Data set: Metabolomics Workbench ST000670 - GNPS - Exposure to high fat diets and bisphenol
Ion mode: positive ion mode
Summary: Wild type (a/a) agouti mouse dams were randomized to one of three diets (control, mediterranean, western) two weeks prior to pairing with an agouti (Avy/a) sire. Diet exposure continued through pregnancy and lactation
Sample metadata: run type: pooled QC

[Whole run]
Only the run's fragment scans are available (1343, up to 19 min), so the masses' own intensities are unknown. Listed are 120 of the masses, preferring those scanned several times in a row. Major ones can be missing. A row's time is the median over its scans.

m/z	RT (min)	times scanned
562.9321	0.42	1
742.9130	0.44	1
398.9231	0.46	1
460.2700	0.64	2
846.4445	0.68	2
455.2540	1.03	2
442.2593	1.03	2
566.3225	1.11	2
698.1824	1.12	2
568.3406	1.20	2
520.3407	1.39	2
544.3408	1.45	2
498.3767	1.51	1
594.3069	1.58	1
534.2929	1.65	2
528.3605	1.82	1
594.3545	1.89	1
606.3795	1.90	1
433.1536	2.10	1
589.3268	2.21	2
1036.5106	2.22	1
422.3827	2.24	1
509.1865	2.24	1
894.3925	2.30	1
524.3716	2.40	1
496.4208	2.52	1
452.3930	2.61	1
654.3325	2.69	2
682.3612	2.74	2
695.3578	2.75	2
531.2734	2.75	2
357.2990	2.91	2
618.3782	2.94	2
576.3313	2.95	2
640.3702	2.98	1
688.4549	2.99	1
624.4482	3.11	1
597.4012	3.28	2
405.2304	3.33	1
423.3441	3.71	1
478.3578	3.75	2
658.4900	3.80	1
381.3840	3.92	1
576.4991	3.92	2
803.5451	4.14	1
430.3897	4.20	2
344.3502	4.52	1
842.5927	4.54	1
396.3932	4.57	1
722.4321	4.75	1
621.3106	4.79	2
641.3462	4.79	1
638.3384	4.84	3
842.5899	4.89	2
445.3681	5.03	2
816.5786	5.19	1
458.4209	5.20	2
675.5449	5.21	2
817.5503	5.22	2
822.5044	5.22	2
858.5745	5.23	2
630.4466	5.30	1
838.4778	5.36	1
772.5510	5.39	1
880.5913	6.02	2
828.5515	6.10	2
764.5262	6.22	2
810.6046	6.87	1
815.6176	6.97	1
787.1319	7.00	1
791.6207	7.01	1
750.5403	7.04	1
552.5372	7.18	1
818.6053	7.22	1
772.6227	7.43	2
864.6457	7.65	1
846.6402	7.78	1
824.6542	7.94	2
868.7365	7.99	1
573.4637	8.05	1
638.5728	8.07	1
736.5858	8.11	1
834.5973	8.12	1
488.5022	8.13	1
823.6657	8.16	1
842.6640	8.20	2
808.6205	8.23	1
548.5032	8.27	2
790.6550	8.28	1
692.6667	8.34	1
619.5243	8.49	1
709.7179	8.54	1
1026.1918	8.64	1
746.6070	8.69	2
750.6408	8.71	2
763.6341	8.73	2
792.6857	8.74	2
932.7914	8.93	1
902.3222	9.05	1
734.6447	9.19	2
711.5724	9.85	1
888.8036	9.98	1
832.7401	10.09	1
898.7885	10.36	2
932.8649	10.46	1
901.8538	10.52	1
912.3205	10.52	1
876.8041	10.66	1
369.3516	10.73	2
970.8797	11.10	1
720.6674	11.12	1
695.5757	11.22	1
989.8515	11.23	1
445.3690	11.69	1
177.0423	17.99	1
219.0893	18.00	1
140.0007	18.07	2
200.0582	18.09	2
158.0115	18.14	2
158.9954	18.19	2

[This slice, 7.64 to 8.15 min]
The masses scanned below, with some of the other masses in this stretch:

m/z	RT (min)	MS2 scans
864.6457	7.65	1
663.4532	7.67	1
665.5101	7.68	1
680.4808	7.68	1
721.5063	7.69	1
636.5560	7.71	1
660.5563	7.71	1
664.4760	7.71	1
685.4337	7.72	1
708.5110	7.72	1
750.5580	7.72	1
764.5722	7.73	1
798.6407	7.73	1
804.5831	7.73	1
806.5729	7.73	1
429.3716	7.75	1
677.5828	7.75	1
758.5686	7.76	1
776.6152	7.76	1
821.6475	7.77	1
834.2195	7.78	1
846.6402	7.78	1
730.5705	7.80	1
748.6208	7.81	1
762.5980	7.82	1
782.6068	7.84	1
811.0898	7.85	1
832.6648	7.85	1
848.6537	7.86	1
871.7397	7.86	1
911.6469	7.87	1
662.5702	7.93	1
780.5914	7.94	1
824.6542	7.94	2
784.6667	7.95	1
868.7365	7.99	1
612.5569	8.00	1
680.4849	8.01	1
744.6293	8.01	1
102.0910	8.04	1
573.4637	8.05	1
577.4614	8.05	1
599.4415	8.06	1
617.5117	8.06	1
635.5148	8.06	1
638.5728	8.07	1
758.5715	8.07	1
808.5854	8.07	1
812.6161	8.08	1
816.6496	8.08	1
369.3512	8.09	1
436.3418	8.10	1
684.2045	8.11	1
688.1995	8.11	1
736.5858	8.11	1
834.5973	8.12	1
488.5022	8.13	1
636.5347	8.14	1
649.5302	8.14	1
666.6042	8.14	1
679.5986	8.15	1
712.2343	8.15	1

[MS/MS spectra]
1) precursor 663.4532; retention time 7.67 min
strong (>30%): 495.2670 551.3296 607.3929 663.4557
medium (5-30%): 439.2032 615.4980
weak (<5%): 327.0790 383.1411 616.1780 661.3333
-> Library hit: Tris(2,4-di-tert-butylphenyl)phosphate; C42H63O4P; [M+H]+; CC(C)(C)c1ccc(OP(=O)(Oc2ccc(C(C)(C)C)cc2C(C)(C)C)Oc2ccc(C(C)(C)C)cc2C(C)(C)C)c(C(C)(C)C)c1. Class: Organic phosphoric acids and derivatives.
Peak assignments: 663.4557 = C42H64O4P+ precursor; 607.3929 = C38H56O4P+ loss of C4H8; 551.3296 = C34H48O4P+; 495.2670 = C30H40O4P+; 439.2032 = C26H32O4P+; 383.1411 = C22H24O4P+

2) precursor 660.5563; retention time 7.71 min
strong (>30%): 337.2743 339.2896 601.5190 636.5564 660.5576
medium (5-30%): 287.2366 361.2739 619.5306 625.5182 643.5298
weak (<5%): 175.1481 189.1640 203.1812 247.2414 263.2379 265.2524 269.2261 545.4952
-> Composition C41H74NO5+; not identified further.
Peak assignments: 660.5576 = C41H74NO5+ precursor; 643.5298 = C41H71O5+ loss of NH3; 625.5182 = C41H69O4+ loss of H2O + NH3; 619.5306 = C39H71O5+ loss of C2H3N; 601.5190 = C39H69O4+ loss of C2H5NO; 361.2739 = C23H37O3+; 339.2896 = C21H39O3+; 337.2743 = C21H37O3+; 287.2366 = C20H31O+

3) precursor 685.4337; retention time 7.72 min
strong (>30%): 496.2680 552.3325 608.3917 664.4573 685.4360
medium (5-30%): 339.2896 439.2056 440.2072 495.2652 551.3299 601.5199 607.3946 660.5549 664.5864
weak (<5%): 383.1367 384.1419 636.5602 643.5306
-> Appears at about the same time as scan 1, and together they fit one molecule, C42H63O4P, as [M+H]+ there and [M+Na]+ here. So this ion is probably C42H63NaO4P+.
Peak assignments: 685.4360 = C42H63NaO4P+ precursor; 607.3946 = C38H56O4P+ loss of C4H7Na; 439.2056 = C26H32O4P+

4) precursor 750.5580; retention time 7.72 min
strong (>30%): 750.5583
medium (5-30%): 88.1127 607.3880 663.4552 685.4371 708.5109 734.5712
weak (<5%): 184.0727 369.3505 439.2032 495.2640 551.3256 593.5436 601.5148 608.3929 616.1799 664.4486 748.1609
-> Precursor loses C3H6 to 708.5109. By mass alone: 88.1127 C5H14N+. Formula: undetermined. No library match.

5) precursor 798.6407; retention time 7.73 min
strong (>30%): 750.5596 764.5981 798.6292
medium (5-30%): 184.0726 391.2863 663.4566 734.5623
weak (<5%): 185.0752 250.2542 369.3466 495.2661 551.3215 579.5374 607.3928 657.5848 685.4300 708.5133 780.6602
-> Tentative composition C46H89NO7P+.
Peak assignments: 798.6292 = C46H89NO7P+ precursor; 764.5981 = C45H83NO6P+; 579.5374 = C37H71O4+; 391.2863 = C24H39O4+; 184.0726 = C5H15NO4P+

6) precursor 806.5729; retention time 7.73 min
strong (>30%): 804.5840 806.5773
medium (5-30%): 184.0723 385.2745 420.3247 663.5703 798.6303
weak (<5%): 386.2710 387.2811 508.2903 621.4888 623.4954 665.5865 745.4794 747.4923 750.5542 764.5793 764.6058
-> Tentative composition C46H81NO8P+.

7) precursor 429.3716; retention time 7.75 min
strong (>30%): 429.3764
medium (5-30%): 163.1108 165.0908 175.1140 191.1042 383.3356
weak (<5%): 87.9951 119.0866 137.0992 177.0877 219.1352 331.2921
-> Composition C29H49O2+; not identified further. Likely class: Prenol lipids. This scan alone may not settle the call.
Peak assignments: 429.3764 = C29H49O2+ precursor; 165.0908 = C10H13O2+; 163.1108 = C11H15O+; 119.0866 = C9H11+
Candidates for C29H48O2 [M+H]+, with the chance of each: Cc1c(C)c2c(c(C)c1O)CCC(C)(C=CCC(C)CCCC(C)CCCC(C)C)O2 (23%); none of these (77%)

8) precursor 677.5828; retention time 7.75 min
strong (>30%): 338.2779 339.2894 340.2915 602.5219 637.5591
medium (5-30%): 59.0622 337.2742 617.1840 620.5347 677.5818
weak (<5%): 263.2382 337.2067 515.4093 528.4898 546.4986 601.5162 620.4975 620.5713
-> Tentative composition C41H77N2O5+. Another ion of the same compound would help confirm this.

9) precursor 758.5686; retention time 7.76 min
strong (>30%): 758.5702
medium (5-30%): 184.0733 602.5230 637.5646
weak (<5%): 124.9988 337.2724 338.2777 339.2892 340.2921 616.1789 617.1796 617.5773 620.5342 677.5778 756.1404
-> Level 3: PC 34:2 | C42H80NO8P | [M+H]+.
Peak assignments: 758.5702 = C42H81NO8P+ precursor; 620.5342 = C35H75NO5P+; 602.5230 = C35H73NO4P+; 339.2892 = C21H39O3+; 337.2724 = C21H37O3+; 184.0733 = C5H15NO4P+

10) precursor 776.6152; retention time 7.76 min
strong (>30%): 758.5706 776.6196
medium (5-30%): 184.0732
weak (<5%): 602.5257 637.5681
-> Tentative composition C43H87NO8P+. Some main peaks are unassigned, so the spectrum may be mixed.

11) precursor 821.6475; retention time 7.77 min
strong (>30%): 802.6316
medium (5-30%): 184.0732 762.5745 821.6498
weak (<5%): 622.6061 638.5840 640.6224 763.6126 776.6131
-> [M+Na]+ of SM 41:2;O2, C46H91N2O6P.
Peak assignments: 821.6498 = C46H91N2NaO6P+ precursor; 762.5745 = C43H82NNaO6P+ loss of C3H9N

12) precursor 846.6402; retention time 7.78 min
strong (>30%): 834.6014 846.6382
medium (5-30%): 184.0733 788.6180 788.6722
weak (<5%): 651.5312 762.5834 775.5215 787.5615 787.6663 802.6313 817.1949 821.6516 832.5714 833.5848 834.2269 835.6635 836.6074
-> Tentative composition C48H90NNaO7P+. This scan alone may not settle the call.

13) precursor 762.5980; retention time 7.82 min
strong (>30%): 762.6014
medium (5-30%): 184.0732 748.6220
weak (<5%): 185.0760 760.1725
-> C42H85NO8P+; most likely C42H84NO8P as [M+H]+. No structure assigned.
Peak assignments: 762.6014 = C42H85NO8P+ precursor; 184.0732 = C5H15NO4P+

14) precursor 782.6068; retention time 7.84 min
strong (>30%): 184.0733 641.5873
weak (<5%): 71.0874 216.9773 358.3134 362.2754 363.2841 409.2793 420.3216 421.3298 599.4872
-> Tentative composition C45H85NO7P+. Likely class: Glycerophospholipids. This scan alone may not settle the call.
Peak assignments: 641.5873 = C43H77O3+; 184.0733 = C5H15NO4P+

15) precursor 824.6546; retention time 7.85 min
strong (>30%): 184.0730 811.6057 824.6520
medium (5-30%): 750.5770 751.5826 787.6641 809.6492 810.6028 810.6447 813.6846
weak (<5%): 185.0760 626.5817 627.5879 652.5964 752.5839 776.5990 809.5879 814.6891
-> Level 3: PC O-40:4 | C48H90NO7P | [M+H]+.
Peak assignments: 824.6520 = C48H91NO7P+ precursor; 750.5770 = C44H81NO6P+ loss of C4H10O; 184.0730 = C5H15NO4P+

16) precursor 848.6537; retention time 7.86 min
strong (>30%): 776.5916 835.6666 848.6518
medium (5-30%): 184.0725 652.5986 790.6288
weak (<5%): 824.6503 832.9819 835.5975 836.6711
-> Tentative composition C50H91NO7P+. This scan alone may not settle the call.

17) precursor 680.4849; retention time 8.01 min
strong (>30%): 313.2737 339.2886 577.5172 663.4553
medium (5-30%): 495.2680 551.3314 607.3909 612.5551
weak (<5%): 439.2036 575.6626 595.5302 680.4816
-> Precursor loses NH3 to 663.4553. Formula candidates: C42H67NO4P+ 0.10. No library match.

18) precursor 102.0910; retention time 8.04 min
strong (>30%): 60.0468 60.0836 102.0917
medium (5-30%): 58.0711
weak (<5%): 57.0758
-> Tentative composition C5H12NO+.

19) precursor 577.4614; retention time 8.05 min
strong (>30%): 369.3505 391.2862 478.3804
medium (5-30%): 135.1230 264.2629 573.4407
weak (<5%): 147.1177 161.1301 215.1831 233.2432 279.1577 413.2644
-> Tentative composition C39H61O3+. This scan alone may not settle the call.
Peak assignments: 369.3505 = C27H45+
Candidates for C39H60O3 [M+H]+, with the chance of each: CCCCCOc1ccc(C(=O)OC2CCC3(C)C(=CCC4C3CCC3(C)C(C(C)CCCC(C)C)CCC43)C2)cc1 (20%); CC(C)CCCC(C)C1CCC2C3CC=C4CC(OC(=O)CCCCCOc5ccccc5)CCC4(C)C3CCC12C (17%); CCCCCCCCC1CCC2C3CC=C4CC(OC(=O)Oc5ccc(CCCCC)cc5)CCC4(C)C3CCC12C (6%); none of these (57%)

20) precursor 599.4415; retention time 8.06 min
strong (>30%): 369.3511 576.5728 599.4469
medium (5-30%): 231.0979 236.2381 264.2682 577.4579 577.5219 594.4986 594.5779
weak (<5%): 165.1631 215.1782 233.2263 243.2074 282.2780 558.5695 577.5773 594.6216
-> Tentative composition C39H60NaO3+. Another ion of the same compound would help confirm this.

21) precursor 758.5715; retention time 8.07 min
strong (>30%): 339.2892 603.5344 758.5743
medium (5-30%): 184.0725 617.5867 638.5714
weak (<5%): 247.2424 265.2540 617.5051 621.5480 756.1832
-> Likely the lipid PC 34:2 (C42H80NO8P, [M+H]+). This scan alone may not settle the call.
Peak assignments: 758.5743 = C42H81NO8P+ precursor; 638.5714 = C39H76NO5+; 621.5480 = C39H73O5+; 617.5867 = C41H77O3+; 603.5344 = C39H71O4+; 339.2892 = C21H39O3+; 184.0725 = C5H15NO4P+

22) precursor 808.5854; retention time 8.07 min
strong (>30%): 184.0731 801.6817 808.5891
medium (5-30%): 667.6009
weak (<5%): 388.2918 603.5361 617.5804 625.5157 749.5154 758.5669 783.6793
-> Composition C44H84NNaO8P+; not identified further.

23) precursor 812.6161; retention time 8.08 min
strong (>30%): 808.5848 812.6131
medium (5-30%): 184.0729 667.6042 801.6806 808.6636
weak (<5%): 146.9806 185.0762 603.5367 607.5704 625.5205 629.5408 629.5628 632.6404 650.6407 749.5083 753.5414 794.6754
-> Tentative composition C44H88NNaO8P+.

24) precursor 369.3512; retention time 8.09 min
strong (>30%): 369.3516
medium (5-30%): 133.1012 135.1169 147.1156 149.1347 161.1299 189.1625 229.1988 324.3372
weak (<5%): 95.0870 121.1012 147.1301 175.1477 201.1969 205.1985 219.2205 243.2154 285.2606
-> Composition C27H45+; not identified further. Possibly formed in the source.

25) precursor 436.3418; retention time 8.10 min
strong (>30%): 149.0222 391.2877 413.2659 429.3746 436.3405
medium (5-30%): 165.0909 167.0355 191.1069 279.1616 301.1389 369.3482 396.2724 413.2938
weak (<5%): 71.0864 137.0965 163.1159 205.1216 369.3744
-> Composition C26H46NO4+; not identified further. This scan alone may not settle the call.

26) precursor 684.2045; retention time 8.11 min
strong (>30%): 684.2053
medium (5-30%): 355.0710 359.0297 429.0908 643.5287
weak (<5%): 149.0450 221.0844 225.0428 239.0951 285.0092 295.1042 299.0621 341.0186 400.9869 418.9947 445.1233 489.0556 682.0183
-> Likely siloxane background ion.

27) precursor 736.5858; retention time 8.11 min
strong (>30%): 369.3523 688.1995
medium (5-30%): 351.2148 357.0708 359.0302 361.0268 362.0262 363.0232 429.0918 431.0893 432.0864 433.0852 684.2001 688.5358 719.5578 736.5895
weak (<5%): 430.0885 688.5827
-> Composition C47H78NO5+; not identified further. This scan alone may not settle the call. Some main peaks are unassigned, so the spectrum may be mixed.

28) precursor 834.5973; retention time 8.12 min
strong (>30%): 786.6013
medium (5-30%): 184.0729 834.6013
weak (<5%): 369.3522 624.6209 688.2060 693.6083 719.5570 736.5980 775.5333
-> Tentative composition C48H85NO8P+. This scan alone may not settle the call.

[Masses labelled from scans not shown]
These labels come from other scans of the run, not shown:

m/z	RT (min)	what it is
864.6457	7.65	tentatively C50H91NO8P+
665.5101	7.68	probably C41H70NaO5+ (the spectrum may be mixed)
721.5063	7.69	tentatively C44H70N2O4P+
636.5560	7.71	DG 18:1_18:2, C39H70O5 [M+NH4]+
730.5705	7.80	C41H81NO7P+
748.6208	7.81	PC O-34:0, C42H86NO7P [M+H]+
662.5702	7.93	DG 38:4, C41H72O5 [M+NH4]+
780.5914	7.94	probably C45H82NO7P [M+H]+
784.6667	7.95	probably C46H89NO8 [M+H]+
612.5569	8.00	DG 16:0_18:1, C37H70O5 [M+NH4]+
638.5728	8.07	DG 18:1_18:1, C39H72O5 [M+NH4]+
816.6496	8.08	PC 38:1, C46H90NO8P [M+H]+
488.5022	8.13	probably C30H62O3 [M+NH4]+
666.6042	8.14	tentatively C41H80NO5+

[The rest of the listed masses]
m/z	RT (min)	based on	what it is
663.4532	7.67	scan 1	putatively Tris(2,4-di-tert-butylphenyl)phosphate, C42H63O4P [M+H]+, usually a lab contaminant
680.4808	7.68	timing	probably [M+NH4]+ of the molecule that gives 663.4532 (putatively Tris(2,4-di-tert-butylphenyl)phosphate), usually a lab contaminant
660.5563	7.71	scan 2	C41H74NO5+
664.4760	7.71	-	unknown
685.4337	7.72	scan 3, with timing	probably [M+Na]+ of the molecule that gives 663.4532 (putatively Tris(2,4-di-tert-butylphenyl)phosphate), usually a lab contaminant
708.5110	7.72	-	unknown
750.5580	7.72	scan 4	unknown
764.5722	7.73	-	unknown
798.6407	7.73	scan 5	tentatively C46H89NO7P+
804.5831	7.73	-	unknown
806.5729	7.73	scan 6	tentatively C46H81NO8P+
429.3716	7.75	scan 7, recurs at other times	probably C29H49O2+ (perhaps background, or a peak's tail)
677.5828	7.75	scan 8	tentatively C41H77N2O5+
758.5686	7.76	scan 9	PC 34:2, C42H80NO8P [M+H]+
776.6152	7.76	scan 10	tentatively C43H87NO8P+ (the spectrum may be mixed)
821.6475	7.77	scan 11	SM 41:2;O2, C46H91N2O6P [M+Na]+
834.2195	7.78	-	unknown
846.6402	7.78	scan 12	tentatively C48H90NNaO7P+
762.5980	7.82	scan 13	probably C42H84NO8P [M+H]+
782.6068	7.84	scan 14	tentatively C45H85NO7P+
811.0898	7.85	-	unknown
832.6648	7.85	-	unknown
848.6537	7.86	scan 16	tentatively C50H91NO7P+
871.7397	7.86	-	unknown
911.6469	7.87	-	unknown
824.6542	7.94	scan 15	PC O-40:4, C48H90NO7P [M+H]+
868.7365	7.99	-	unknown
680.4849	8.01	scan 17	unknown
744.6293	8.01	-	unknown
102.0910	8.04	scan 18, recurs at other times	tentatively C5H12NO+ (perhaps background, or a peak's tail)
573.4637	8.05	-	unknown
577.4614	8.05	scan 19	tentatively C39H61O3+
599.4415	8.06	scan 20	tentatively C39H60NaO3+
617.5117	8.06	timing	probably [M+Na]+ of the molecule that gives 612.5569 (DG 16:0_18:1)
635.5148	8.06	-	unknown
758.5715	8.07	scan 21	likely PC 34:2, C42H80NO8P [M+H]+
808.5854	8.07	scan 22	probably C44H84NNaO8P+
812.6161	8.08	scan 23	tentatively C44H88NNaO8P+
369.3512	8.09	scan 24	probably C27H45+
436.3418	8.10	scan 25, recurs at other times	probably C26H46NO4+ (perhaps background, or a peak's tail)
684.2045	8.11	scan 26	probably a siloxane background ion
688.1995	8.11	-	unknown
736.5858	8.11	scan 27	probably C47H78NO5+ (the spectrum may be mixed)
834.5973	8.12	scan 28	tentatively C48H85NO8P+
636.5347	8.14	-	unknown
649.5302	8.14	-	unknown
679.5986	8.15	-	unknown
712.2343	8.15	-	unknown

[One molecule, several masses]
- At 7.67 min, 3 masses probably come from one molecule, putatively Tris(2,4-di-tert-butylphenyl)phosphate (C42H63O4P), usually a lab contaminant: 663.4532 [M+H]+, 685.4337 [M+Na]+ and 680.4808 [M+NH4]+.
- At 8.00 min, 2 masses probably come from one molecule, DG 16:0_18:1 (C37H70O5): 612.5569 [M+NH4]+ and 617.5117 [M+Na]+.